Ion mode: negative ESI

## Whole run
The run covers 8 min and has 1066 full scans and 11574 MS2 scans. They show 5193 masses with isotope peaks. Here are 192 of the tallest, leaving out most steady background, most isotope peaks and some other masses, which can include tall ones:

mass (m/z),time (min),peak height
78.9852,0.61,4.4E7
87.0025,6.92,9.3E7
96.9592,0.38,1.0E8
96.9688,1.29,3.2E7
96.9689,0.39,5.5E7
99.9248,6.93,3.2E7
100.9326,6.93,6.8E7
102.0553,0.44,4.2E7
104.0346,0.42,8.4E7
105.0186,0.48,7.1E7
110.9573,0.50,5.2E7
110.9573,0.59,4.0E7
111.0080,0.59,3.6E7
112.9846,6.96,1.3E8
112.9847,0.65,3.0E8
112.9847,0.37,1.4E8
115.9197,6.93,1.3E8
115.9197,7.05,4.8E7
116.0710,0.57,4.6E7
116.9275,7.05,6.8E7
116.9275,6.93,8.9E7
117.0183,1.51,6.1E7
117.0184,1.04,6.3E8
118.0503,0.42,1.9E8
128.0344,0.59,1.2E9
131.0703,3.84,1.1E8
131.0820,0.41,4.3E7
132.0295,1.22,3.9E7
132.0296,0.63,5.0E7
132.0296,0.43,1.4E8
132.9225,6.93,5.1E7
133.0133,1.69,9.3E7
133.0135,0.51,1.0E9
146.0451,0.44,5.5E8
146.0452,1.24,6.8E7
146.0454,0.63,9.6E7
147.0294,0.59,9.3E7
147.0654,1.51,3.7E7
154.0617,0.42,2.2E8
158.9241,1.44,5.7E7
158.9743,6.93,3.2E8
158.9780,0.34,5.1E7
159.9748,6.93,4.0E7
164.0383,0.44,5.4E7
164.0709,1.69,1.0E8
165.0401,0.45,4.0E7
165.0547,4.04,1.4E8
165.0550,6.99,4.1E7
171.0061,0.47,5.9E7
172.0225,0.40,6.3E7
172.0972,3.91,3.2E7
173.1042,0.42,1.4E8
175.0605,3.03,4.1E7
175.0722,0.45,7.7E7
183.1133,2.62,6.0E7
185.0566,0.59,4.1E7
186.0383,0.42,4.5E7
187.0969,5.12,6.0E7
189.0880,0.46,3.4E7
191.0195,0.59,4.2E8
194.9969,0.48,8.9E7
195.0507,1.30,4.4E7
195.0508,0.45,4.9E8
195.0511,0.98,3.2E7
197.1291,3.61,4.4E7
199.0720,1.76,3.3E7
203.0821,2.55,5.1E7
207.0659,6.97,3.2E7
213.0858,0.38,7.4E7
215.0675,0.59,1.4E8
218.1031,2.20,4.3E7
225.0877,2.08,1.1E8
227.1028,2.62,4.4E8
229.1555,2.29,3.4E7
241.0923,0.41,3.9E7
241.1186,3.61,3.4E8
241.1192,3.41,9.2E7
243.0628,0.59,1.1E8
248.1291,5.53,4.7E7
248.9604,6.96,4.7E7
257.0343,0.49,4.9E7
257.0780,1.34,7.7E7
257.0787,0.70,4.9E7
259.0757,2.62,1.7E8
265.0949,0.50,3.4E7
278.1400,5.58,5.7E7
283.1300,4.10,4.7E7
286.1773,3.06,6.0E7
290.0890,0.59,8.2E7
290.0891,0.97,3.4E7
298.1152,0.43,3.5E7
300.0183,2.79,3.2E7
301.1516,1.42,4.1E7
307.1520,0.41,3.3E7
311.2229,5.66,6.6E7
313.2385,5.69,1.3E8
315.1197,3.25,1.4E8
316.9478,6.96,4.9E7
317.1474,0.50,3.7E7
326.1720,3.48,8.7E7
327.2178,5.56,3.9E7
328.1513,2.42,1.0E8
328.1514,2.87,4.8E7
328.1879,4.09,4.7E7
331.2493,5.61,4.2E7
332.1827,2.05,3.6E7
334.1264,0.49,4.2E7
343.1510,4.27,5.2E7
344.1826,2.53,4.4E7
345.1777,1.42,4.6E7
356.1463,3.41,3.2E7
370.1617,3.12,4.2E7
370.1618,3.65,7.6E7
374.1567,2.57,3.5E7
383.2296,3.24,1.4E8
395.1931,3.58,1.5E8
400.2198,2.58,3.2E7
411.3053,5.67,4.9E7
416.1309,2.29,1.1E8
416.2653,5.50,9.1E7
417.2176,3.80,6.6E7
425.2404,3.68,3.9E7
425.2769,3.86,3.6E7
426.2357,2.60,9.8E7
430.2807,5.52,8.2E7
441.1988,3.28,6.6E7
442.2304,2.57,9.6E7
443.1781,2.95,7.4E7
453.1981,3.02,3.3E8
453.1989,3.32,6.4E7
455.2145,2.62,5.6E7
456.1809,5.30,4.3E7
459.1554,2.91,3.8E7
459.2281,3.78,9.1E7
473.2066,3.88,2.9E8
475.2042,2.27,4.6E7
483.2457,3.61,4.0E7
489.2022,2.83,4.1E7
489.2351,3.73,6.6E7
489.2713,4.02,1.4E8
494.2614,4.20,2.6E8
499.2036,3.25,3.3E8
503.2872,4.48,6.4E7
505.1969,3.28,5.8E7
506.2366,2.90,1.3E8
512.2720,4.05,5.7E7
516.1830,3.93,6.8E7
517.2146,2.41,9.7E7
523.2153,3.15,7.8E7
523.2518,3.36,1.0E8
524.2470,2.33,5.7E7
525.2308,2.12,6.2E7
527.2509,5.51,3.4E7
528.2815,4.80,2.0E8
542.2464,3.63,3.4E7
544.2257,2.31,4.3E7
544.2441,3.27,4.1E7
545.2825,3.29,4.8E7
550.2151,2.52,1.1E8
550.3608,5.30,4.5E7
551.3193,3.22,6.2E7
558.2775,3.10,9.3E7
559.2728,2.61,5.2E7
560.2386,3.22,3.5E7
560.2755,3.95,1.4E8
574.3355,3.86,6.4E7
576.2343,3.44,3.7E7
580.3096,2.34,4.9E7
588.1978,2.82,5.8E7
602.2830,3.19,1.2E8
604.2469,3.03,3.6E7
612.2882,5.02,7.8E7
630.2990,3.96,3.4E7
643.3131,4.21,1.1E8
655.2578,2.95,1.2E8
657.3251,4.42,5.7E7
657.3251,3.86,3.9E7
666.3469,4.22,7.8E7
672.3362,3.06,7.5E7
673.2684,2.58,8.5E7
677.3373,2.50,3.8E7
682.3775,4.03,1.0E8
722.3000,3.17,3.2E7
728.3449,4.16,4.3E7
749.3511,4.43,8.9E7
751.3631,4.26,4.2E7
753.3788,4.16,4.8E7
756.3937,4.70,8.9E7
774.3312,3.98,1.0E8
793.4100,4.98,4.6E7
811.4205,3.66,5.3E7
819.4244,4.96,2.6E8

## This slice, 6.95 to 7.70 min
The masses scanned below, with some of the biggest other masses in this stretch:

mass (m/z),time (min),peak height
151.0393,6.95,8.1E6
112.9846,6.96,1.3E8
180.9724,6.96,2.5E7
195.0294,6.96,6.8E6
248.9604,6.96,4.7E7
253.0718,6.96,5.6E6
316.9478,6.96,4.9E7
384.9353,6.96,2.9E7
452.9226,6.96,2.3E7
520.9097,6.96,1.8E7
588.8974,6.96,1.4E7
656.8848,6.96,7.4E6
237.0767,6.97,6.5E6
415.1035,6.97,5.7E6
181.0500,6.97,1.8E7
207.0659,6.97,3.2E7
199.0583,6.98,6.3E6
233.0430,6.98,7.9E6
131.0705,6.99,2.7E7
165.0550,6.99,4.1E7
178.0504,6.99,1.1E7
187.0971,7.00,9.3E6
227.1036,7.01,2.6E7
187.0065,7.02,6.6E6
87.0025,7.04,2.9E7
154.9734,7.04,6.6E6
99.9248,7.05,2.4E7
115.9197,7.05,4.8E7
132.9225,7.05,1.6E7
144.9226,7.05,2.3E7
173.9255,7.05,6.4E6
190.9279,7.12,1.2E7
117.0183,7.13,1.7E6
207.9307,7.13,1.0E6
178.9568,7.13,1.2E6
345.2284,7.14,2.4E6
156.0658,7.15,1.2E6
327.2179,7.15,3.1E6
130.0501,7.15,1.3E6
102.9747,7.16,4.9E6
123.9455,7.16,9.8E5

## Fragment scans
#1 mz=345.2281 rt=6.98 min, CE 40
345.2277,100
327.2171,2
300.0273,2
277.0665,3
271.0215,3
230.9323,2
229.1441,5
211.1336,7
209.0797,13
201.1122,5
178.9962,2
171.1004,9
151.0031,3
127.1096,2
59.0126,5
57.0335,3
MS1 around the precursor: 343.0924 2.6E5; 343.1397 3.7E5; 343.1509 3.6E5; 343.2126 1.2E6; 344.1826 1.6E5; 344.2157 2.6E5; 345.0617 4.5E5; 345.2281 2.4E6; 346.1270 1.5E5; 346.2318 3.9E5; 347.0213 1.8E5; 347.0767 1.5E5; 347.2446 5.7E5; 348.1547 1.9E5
Tentative composition C18H33O6-. Estimated probability 0.79.
Fragment ions:
- 57.0335 C3H5O-
- 59.0126 C2H3O2-
- 171.1004 C9H15O3- (C9H18O3 lost)
- 201.1122 C10H17O4- (C8H16O2 lost)
- 211.1336 C12H19O3- (C6H14O3 lost)
- 229.1441 C12H21O4- (C6H12O2 lost)
- 327.2171 C18H31O5- (H2O lost)
- 345.2277 precursor

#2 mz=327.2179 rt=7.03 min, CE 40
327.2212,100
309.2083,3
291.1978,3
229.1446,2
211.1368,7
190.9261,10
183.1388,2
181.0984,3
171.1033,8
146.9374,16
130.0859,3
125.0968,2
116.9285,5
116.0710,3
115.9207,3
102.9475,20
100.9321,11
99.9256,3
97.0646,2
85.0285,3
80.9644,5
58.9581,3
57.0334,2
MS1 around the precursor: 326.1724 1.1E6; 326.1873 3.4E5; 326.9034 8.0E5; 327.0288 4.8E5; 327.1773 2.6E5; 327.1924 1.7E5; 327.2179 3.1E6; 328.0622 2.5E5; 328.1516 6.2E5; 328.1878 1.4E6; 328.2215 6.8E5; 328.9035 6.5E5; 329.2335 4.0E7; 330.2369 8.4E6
Low-mass fragments fit 116.0710 C5H10NO2-, 85.0285 C4H5O2-, 57.0334 C3H5O-. Formula: undetermined. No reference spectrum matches.

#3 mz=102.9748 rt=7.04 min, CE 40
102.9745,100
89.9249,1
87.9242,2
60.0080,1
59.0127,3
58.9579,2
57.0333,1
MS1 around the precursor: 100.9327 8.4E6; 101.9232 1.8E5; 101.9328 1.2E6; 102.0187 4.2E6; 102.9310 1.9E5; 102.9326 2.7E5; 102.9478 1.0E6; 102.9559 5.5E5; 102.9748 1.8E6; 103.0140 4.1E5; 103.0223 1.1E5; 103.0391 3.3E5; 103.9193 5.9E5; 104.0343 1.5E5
Formula: undetermined. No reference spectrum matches. The spectrum may be mixed.

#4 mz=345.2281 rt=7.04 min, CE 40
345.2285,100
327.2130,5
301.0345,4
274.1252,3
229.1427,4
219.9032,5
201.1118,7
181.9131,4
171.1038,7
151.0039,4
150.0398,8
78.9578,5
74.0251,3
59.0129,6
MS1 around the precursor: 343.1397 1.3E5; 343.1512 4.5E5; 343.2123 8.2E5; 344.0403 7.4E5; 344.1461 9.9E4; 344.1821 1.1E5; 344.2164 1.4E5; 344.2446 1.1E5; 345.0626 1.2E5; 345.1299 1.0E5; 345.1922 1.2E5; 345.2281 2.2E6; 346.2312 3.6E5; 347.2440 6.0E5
Tentative composition C18H33O6-. A better scan would help confirm this.

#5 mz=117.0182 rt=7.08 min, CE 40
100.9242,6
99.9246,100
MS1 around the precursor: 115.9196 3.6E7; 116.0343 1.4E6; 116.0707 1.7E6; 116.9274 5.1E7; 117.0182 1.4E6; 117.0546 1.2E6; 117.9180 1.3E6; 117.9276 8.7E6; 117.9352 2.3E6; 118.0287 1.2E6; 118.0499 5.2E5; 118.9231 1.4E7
Composition C4H5O4-; not identified further. The spectrum may be mixed.

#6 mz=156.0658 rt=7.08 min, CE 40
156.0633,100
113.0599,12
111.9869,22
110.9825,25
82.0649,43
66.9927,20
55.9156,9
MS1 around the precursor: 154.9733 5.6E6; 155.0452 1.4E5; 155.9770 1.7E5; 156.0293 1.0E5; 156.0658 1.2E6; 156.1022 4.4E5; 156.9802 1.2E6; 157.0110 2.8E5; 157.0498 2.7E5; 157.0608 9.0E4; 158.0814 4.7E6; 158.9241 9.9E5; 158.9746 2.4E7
Losses from the precursor: HNCO to 113.0599, C2H2O3 to 82.0649. Formula: undetermined. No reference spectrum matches.

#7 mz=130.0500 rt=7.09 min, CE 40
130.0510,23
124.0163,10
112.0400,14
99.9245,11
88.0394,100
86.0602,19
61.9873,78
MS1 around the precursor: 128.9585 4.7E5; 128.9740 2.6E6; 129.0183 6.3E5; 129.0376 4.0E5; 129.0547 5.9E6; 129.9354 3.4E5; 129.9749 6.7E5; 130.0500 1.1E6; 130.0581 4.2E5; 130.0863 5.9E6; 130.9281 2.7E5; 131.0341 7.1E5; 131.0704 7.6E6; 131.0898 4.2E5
Composition C5H8NO3-; not identified further. Estimated probability 0.98. Class: Carboxylic acids and derivatives.
Fragment ions:
- 86.0602 C4H8NO- (CO2 lost)
- 88.0394 C3H6NO2- (C2H2O lost)
- 112.0400 C5H6NO2- (H2O lost)
- 130.0510 precursor

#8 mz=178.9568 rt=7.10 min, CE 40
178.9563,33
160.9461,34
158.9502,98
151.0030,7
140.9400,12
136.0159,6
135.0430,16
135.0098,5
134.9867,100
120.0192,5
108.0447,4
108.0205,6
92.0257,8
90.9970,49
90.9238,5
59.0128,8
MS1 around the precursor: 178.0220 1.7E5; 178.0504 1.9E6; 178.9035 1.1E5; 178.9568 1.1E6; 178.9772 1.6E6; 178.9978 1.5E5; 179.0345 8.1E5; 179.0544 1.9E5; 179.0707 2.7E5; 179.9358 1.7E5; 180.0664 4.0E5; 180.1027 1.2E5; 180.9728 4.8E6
Losses from the precursor: H2O to 160.9461, HF to 158.9502. Formula: undetermined. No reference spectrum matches. The spectrum may be mixed.

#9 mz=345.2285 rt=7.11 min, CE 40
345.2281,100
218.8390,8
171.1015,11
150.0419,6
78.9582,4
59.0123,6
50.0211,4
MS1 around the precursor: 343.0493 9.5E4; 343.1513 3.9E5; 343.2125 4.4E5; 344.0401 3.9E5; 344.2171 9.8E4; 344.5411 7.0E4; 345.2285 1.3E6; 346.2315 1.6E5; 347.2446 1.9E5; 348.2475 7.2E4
Tentative composition C18H33O6-.

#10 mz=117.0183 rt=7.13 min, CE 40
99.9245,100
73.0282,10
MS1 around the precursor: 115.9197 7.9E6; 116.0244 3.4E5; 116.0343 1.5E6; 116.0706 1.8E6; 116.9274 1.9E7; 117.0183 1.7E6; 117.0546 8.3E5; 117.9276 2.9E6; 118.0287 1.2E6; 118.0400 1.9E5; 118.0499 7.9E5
Composition C4H5O4-; not identified further. The spectrum may be mixed.

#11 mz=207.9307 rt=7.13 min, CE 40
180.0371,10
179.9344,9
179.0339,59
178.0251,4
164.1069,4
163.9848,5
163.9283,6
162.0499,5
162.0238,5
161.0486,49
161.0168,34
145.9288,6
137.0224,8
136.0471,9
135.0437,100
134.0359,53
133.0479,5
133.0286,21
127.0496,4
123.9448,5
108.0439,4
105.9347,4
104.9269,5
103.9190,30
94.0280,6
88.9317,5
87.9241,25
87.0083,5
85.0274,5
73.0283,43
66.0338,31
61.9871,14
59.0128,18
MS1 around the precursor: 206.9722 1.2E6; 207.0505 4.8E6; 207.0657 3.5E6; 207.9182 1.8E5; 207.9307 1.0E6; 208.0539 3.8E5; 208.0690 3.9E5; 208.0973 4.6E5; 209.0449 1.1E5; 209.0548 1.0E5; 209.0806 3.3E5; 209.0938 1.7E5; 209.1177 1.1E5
Formula: undetermined. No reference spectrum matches. The spectrum may be mixed.

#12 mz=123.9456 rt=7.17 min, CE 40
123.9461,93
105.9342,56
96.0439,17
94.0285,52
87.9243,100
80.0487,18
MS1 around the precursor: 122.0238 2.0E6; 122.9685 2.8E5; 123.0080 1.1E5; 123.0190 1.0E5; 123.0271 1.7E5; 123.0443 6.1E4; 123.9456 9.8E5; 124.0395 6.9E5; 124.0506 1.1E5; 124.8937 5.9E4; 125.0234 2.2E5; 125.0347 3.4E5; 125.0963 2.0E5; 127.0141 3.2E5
Reads as inorganic or metal-containing ion. Estimated probability 0.80.

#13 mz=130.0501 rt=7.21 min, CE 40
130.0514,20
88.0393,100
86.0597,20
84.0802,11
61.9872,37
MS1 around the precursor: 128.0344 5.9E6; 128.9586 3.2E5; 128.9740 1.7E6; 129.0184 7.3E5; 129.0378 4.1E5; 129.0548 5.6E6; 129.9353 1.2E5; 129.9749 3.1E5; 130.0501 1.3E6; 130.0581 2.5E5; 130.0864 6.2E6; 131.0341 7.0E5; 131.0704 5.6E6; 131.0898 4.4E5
Composition C5H8NO3-; not identified further. Estimated probability 0.98. Class: Carboxylic acids and derivatives.
Fragment ions:
- 86.0597 C4H8NO- (CO2 lost)
- 88.0393 C3H6NO2- (C2H2O lost)

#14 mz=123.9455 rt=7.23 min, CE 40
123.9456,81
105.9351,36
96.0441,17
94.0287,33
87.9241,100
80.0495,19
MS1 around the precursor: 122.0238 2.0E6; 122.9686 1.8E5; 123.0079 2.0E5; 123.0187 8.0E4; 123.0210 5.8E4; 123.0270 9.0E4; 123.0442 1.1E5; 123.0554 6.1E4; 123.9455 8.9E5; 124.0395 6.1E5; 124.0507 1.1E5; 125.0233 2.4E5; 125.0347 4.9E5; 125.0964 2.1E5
Reads as inorganic or metal-containing ion. Estimated probability 0.80.

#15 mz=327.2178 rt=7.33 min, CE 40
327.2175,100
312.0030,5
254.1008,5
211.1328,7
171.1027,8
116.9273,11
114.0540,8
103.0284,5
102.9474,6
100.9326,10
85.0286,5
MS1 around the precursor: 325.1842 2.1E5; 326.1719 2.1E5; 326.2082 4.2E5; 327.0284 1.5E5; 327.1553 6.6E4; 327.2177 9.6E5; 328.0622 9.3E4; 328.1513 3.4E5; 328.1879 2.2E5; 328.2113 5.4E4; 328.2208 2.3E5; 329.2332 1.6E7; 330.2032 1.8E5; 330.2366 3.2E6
Composition C18H31O5-; not identified further. A better scan would help confirm this.

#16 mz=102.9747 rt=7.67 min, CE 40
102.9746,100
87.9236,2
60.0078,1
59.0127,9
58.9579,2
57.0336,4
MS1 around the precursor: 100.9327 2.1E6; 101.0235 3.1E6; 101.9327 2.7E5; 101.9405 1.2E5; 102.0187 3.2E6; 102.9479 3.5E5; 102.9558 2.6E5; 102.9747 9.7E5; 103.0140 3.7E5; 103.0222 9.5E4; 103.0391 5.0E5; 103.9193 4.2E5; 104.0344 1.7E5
Formula: undetermined. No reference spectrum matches. The spectrum may be mixed.

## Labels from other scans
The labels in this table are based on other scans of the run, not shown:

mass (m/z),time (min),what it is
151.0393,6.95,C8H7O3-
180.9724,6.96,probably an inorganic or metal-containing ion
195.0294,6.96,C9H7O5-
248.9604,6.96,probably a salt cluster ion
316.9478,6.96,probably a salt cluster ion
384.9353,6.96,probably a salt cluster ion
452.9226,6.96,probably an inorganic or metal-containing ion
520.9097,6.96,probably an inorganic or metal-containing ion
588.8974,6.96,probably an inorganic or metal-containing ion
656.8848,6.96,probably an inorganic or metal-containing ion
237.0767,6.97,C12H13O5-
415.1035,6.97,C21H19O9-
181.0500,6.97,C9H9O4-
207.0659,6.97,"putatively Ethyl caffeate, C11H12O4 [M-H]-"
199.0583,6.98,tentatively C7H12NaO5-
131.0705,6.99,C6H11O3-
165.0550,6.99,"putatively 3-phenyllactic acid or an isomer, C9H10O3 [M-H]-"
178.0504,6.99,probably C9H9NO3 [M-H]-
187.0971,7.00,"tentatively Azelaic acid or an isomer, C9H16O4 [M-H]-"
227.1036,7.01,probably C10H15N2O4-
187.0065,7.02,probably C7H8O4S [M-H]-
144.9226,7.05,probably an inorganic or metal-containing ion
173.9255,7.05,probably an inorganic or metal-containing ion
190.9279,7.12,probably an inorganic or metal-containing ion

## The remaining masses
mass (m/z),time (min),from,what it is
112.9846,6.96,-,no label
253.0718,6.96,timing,probably [M+HCOO]- of the molecule that gives 207.0659 (putatively Ethyl caffeate)
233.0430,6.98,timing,probably [M-H+HCOONa]- of the molecule that gives 165.0550 (putatively 3-phenyllactic acid or an isomer)
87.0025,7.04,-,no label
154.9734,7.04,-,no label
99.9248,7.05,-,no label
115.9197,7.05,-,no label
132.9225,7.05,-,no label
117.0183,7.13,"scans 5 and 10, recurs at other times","probably C4H5O4- (the spectrum may be mixed) (perhaps background, or a peak's tail)"
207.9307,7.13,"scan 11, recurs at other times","no label (perhaps background, or a peak's tail)"
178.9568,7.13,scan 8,no label
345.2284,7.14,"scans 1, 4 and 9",tentatively C18H33O6-
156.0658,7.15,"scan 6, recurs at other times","no label (perhaps background, or a peak's tail)"
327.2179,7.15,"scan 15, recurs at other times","probably C18H31O5- (perhaps background, or a peak's tail)"
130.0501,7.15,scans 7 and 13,C5H8NO3-
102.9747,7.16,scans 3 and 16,no label
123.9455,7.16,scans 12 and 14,probably an inorganic or metal-containing ion

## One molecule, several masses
- At 6.97 min, 2 masses probably come from one molecule, putatively Ethyl caffeate (C11H12O4): 207.0659 [M-H]- and 253.0718 [M+HCOO]-.
- At 6.99 min, 2 masses probably come from one molecule, putatively 3-phenyllactic acid or an isomer (C9H10O3): 165.0550 [M-H]- and 233.0430 [M-H+HCOONa]-.